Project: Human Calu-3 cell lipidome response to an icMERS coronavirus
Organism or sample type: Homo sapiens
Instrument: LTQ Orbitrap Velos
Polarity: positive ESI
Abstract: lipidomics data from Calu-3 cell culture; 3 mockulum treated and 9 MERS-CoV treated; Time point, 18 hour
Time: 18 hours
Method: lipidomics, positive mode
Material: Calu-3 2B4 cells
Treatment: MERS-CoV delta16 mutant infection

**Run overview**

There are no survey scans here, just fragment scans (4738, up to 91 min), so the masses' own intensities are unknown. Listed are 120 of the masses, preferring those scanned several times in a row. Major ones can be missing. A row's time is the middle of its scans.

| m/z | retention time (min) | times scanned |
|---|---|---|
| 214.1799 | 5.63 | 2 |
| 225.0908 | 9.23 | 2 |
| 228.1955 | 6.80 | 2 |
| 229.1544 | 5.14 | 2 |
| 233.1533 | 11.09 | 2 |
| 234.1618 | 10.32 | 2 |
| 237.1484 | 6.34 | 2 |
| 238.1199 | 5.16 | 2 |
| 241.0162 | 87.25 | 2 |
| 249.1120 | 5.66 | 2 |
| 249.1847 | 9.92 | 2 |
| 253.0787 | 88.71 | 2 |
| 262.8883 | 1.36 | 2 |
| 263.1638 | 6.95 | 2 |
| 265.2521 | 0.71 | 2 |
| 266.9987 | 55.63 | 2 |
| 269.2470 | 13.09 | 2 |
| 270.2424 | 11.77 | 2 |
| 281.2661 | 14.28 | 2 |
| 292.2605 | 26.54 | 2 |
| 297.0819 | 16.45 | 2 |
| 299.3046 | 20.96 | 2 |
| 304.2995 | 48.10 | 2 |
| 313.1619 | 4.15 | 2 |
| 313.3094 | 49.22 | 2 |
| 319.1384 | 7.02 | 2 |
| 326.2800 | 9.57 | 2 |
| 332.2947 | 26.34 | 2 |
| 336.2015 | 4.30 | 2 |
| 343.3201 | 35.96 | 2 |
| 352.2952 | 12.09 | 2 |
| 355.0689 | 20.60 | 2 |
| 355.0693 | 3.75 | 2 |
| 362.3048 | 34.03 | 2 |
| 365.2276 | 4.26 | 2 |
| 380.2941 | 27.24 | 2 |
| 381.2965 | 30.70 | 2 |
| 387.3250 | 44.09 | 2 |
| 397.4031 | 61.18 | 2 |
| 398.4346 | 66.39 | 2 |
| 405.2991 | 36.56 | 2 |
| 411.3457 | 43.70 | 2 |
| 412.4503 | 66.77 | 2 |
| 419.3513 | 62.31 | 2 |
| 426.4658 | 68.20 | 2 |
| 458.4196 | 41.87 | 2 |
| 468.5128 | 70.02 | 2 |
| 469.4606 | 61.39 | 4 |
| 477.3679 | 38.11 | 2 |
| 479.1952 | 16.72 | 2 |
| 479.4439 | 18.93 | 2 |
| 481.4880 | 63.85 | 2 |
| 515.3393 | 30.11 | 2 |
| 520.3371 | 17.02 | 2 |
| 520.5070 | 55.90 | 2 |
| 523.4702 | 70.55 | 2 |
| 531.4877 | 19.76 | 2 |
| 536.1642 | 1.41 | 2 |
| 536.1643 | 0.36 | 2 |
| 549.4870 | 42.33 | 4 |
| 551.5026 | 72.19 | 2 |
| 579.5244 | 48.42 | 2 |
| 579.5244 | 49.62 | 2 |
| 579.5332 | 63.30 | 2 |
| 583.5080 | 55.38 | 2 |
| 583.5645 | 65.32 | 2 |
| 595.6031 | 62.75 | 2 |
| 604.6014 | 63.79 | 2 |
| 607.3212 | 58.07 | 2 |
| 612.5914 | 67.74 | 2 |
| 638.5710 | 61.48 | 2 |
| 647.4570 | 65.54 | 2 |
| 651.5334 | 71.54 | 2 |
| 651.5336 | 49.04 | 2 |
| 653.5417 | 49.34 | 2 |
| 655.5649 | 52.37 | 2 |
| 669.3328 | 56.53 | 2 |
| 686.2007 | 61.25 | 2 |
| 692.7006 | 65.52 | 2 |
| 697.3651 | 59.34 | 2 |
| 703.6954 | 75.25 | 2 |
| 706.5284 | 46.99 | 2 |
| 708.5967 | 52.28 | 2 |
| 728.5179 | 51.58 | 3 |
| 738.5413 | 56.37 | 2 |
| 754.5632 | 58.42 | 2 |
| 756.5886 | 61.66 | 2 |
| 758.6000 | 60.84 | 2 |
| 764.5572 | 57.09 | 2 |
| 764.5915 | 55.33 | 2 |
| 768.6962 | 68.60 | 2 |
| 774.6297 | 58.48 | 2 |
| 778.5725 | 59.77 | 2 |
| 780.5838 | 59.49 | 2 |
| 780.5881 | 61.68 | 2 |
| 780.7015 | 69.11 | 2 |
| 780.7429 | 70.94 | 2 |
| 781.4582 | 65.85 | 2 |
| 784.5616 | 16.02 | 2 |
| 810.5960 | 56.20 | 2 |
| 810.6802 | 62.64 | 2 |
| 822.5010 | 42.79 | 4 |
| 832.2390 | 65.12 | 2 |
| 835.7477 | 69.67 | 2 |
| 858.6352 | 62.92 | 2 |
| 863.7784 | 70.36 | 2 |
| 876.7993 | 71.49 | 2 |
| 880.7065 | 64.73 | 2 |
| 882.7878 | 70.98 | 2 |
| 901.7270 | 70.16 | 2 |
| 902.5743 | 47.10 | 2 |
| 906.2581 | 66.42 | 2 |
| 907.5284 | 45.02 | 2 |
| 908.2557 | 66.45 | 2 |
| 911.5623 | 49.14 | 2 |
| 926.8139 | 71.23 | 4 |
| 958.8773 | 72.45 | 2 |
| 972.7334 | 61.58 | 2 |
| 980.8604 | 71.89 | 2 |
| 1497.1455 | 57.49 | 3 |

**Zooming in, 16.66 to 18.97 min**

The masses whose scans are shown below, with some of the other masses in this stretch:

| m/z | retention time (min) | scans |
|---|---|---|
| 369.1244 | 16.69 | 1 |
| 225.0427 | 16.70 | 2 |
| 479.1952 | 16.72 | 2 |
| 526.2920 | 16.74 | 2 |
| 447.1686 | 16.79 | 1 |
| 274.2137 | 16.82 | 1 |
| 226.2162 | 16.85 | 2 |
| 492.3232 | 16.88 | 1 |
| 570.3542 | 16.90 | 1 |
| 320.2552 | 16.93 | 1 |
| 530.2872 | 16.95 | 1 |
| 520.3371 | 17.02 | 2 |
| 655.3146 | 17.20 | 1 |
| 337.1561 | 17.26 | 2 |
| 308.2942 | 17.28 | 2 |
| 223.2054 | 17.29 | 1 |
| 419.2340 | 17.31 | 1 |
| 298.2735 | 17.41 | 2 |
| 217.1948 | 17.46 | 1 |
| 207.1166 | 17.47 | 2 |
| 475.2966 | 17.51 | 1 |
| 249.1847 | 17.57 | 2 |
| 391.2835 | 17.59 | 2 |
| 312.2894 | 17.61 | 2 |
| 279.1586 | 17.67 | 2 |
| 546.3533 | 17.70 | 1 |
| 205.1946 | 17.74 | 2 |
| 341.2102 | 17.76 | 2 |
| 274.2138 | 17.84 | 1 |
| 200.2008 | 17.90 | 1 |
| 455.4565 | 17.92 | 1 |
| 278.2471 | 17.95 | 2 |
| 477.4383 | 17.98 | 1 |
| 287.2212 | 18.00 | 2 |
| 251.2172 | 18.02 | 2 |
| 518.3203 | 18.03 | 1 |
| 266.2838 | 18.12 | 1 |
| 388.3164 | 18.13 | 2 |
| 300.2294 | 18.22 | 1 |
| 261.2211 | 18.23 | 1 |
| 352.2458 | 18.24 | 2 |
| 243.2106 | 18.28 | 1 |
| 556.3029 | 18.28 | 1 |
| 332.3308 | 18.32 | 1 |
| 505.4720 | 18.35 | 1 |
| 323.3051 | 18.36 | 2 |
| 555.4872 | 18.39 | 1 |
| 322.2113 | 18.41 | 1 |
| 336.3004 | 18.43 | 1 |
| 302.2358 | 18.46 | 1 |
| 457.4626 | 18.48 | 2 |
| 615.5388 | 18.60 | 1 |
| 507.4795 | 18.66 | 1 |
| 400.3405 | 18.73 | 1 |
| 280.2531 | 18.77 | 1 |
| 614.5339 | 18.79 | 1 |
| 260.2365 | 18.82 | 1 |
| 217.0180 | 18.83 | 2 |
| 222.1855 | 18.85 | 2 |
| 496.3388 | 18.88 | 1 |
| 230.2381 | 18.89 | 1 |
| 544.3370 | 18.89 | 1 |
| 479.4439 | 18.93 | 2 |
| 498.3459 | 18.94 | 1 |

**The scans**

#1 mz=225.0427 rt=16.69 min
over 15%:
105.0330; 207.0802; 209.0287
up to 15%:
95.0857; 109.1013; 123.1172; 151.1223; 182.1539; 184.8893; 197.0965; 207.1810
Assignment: No annotation.

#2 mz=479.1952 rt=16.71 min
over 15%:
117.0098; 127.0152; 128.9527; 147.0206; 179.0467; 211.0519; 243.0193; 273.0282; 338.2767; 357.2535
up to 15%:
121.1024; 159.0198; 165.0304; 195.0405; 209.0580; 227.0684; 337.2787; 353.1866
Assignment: Assigned product ions: 273.0282 C7H15O7P2+, 147.0206 C5H8O3P+, 127.0152 C2H8O4P+. C21H37O8P2+; most likely C21H36O8P2 as [M+H]+. No structure assigned.
Chance of each structure for C21H36O8P2 [M+H]+: COP(=O)(OC)OCC1(CO)COP(Oc2ccc(C(C)(C)C)cc2C(C)(C)C)OC1 (in silico) 0.13; something else 0.87

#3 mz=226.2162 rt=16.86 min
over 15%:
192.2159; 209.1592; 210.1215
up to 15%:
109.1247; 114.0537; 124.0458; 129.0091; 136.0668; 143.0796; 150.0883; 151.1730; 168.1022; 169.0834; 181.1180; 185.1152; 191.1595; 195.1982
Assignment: Ion formula C14H28NO+; adduct and structure open. This scan alone may not settle the call. Some main peaks are unassigned, so the spectrum may be mixed.

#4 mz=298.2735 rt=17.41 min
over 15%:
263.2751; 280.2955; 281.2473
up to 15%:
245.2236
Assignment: Mass differences fit NH3 to 281.2473. Ion formula C18H36NO2+; adduct and structure open. Some main peaks are unassigned, so the spectrum may be mixed.

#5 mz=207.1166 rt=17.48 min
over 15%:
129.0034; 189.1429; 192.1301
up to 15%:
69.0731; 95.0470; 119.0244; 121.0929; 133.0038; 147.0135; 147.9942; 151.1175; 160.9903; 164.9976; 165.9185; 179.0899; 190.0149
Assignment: Ion formula C16H15+; adduct and structure open. This scan alone may not settle the call. Some main peaks are unassigned, so the spectrum may be mixed.

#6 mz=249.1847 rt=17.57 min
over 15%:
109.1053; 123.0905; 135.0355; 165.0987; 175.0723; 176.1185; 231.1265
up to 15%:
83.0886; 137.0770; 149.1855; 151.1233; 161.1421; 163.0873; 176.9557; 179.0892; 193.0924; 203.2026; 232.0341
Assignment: Ion formula C16H25O2+; adduct and structure open. This scan alone may not settle the call. Some main peaks are unassigned, so the spectrum may be mixed.

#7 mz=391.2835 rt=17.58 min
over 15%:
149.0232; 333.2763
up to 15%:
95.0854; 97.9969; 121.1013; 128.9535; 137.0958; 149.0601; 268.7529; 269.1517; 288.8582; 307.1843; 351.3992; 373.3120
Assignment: C24H39O4+; most likely C24H38O4 as [M+H]+. No structure assigned. Likely class: Benzene and substituted derivatives.
Chance of each structure for C24H38O4 [M+H]+: Diisooctyl phthalate, CC(C)CCCCCOC(=O)c1ccccc1C(=O)OCCCCCC(C)C 0.06; Di-n-2-propylpentylphthalate, CCCC(CCC)COC(=O)c1ccccc1C(=O)OCC(CCC)CCC 0.05; Dioctyl Phthalate, CCCCCCCCOC(=O)c1ccccc1C(=O)OCCCCCCCC 0.05; something else 0.84

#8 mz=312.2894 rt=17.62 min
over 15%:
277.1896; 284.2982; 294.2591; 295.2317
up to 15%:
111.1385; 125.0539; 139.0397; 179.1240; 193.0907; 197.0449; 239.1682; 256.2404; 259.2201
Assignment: Tentative composition C19H38NO2+. Some main peaks are unassigned, so the spectrum may be mixed.

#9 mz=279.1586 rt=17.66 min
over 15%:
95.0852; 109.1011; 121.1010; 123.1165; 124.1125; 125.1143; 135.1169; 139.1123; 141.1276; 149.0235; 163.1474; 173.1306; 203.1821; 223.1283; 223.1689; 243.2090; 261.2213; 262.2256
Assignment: Fragment formulas: 149.0235 C8H5O3+, 123.1165 C9H15+, 109.1011 C8H13+, 95.0852 C7H11+. Ion formula C16H23O4+; adduct and structure open. Likely class: Benzene and substituted derivatives.

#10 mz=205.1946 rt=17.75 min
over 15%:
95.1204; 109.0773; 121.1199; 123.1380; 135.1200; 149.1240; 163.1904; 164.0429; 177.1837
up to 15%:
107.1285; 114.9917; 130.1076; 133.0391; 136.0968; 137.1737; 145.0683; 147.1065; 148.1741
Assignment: Tentative composition C15H25+. Some main peaks are unassigned, so the spectrum may be mixed.

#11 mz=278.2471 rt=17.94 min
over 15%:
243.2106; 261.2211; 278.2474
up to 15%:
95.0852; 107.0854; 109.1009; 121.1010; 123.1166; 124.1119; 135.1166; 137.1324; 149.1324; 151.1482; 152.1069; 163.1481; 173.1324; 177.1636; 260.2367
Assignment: Mass differences fit NH3 to 261.2211, H2O + NH3 to 243.2106. Assigned ions: 261.2211 C18H29O+, 243.2106 C18H27+. Probably FA 18:3 amide, C18H31NO, as [M+H]+.

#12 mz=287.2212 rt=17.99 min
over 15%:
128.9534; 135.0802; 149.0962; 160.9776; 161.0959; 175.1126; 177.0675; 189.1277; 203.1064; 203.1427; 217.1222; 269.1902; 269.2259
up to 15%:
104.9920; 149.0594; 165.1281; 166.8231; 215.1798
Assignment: Tentative composition C16H31O4+. This scan alone may not settle the call.

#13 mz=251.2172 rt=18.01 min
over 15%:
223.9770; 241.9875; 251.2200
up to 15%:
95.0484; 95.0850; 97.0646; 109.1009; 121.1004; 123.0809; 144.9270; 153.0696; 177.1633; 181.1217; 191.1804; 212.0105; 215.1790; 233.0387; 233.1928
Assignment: Unassigned.

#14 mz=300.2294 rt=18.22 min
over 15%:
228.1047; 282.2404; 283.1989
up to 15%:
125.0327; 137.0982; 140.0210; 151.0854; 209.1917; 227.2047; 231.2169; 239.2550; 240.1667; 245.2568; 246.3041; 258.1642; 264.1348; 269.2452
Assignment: Ion formula C18H31NNaO+; adduct and structure open. This ion alone may not settle the call. Some main peaks are unassigned, so the spectrum may be mixed.

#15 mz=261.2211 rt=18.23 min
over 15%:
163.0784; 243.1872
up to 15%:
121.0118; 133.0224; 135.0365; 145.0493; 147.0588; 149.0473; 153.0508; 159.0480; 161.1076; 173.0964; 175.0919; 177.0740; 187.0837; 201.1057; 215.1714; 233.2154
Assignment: Tentative composition C18H29O+. This scan alone may not settle the call. Some main peaks are unassigned, so the spectrum may be mixed.

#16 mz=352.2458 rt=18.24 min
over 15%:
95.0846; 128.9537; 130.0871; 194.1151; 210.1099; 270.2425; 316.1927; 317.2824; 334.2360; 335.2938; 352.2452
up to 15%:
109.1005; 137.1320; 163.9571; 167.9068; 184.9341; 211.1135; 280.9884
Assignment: Mass differences fit H2O to 334.2360. Tentative composition C18H35NNaO4+. This scan alone may not settle the call.

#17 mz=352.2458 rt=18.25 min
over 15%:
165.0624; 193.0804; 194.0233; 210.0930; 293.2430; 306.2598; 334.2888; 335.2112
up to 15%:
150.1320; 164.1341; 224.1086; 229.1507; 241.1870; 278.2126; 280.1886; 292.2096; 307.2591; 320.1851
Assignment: Tentative composition C18H35NNaO4+. This scan alone may not settle the call. Some main peaks are unassigned, so the spectrum may be mixed.

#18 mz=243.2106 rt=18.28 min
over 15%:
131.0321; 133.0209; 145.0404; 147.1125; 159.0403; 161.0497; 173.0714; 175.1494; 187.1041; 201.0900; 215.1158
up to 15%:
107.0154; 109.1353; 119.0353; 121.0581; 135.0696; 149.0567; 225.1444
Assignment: Mass differences fit C5H8 to 175.1494. Tentative composition C18H27+. This ion alone may not settle the call. Some main peaks are unassigned, so the spectrum may be mixed.

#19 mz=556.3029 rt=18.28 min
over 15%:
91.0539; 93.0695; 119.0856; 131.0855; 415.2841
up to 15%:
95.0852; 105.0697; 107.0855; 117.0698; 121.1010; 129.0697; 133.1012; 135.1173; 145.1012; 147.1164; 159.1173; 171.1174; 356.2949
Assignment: Assigned ions: 415.2841 C26H39O4+, 119.0856 C9H11+. Ion formula C28H47NO8P+; adduct and structure open. Likely class: Glycerophospholipids.

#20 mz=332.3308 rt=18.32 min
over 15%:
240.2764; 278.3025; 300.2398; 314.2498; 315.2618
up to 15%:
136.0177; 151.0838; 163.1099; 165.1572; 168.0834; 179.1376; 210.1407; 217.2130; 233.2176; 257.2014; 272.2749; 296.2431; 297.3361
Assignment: Ion formula C23H42N+; adduct and structure open. This scan alone may not settle the call. Some main peaks are unassigned, so the spectrum may be mixed.

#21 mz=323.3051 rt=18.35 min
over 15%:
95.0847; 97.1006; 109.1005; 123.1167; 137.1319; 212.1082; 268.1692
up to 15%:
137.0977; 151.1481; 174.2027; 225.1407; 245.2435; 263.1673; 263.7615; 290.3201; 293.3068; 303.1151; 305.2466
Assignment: Tentative composition C20H39N2O+. This scan alone may not settle the call.

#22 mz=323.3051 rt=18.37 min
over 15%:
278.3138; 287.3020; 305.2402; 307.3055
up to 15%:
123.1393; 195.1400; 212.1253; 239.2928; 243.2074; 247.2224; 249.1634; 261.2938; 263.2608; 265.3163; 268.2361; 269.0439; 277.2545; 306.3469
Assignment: Tentative composition C20H39N2O+. This scan alone may not settle the call. Some main peaks are unassigned, so the spectrum may be mixed.

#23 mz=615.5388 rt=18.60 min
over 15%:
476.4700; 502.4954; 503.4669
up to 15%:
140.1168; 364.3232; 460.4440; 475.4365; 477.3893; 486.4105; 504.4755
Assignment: Reads as inorganic or metal-containing ion. This scan alone may not settle the call.

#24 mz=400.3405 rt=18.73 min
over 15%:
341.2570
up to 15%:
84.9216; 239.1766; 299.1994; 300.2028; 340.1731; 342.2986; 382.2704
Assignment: Tentative composition C23H46NO4+.

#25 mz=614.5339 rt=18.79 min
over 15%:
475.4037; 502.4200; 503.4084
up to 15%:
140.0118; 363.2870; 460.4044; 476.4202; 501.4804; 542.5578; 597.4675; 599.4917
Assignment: Reads as inorganic or metal-containing ion. This scan alone may not settle the call.

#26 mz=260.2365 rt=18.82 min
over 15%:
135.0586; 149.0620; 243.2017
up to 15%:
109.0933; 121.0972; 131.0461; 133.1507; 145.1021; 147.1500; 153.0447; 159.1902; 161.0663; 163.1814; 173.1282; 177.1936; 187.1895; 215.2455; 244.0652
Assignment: Tentative composition C18H30N+. This ion alone may not settle the call. Some main peaks are unassigned, so the spectrum may be mixed.

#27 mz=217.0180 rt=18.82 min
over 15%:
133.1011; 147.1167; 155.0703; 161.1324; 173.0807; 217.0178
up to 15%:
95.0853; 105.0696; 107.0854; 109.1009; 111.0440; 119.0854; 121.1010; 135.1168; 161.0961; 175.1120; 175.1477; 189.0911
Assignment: Low-mass fragments fit 111.0440 C6H7O2+.

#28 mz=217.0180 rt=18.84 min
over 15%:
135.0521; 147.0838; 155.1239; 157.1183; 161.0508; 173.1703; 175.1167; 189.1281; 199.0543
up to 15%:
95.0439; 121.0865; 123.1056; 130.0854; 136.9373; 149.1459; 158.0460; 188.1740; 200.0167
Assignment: No confident match or formula.

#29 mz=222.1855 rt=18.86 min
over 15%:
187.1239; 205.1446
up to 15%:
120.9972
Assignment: Ion formula C14H24NO+; adduct and structure open. This scan alone may not settle the call.

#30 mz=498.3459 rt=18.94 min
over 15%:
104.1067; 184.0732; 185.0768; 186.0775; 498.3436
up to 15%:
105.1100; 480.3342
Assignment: Ion formula C24H51NO7P+; adduct and structure open. Likely class: Glycerophospholipids. The selected precursor is its M+2 isotope peak.

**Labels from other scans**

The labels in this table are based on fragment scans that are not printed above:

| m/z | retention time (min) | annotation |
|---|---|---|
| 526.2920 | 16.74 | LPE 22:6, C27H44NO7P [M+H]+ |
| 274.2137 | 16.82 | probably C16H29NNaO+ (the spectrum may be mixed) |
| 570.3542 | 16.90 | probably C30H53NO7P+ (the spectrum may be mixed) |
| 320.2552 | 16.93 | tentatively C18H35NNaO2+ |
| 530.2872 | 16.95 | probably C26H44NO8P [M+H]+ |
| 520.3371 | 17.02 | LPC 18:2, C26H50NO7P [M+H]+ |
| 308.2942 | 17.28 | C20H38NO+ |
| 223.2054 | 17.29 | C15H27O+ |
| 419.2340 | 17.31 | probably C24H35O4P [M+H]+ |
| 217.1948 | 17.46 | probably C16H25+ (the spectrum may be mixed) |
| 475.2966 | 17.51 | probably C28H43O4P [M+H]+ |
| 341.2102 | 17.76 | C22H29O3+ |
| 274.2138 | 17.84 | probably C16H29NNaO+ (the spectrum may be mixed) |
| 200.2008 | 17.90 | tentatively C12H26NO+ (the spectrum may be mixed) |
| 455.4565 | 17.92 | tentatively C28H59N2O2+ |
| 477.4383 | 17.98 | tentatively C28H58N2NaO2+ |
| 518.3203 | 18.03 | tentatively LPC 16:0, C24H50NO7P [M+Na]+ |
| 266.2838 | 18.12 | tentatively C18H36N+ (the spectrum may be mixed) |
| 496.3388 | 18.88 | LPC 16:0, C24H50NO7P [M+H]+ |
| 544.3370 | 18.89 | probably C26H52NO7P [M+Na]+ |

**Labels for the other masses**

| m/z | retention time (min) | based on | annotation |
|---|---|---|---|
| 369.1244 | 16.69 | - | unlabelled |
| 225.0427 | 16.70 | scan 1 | unlabelled |
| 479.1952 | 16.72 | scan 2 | probably C21H36O8P2 [M+H]+ |
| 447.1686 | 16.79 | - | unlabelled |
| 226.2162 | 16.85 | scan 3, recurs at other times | probably C14H28NO+ (the spectrum may be mixed) (perhaps background, or a peak's tail) |
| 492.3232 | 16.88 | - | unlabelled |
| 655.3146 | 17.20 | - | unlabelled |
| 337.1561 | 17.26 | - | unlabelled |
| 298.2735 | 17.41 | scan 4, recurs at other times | probably C18H36NO2+ (the spectrum may be mixed) (perhaps background, or a peak's tail) |
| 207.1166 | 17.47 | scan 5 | probably C16H15+ (the spectrum may be mixed) |
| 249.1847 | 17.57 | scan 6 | probably C16H25O2+ (the spectrum may be mixed) |
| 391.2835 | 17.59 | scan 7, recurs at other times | probably C24H38O4 [M+H]+ (perhaps background, or a peak's tail) |
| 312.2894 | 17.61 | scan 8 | tentatively C19H38NO2+ (the spectrum may be mixed) |
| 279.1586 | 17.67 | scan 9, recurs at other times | C16H23O4+ (perhaps background, or a peak's tail) |
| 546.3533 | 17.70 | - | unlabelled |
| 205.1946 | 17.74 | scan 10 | tentatively C15H25+ (the spectrum may be mixed) |
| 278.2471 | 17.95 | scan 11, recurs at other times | likely FA 18:3 amide, C18H31NO [M+H]+ (perhaps background, or a peak's tail) |
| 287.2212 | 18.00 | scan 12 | tentatively C16H31O4+ |
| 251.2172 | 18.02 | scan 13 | unlabelled |
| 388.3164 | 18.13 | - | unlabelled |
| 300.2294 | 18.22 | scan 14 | probably C18H31NNaO+ (the spectrum may be mixed) |
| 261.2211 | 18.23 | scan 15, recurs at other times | tentatively C18H29O+ (the spectrum may be mixed) (perhaps background, or a peak's tail) |
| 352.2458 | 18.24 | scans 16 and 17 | tentatively C18H35NNaO4+ |
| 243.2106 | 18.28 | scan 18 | tentatively C18H27+ (the spectrum may be mixed) |
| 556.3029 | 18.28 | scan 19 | C28H47NO8P+ |
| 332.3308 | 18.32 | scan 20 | probably C23H42N+ (the spectrum may be mixed) |
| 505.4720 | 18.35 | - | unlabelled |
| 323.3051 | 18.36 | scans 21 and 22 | tentatively C20H39N2O+ |
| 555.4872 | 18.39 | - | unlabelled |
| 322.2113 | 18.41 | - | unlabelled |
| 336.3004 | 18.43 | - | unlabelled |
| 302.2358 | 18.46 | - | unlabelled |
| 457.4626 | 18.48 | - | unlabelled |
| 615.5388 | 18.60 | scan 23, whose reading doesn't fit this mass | unlabelled |
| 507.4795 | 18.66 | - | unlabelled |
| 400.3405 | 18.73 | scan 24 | tentatively C23H46NO4+ |
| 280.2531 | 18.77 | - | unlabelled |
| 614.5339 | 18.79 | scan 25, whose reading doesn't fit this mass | unlabelled |
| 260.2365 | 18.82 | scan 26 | tentatively C18H30N+ (the spectrum may be mixed) |
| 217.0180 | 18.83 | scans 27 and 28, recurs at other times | unlabelled (perhaps background, or a peak's tail) |
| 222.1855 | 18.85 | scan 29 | probably C14H24NO+ |
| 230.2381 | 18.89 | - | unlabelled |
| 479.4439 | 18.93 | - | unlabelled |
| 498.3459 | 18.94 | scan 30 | perhaps an isotope peak of C24H51NO7P+ |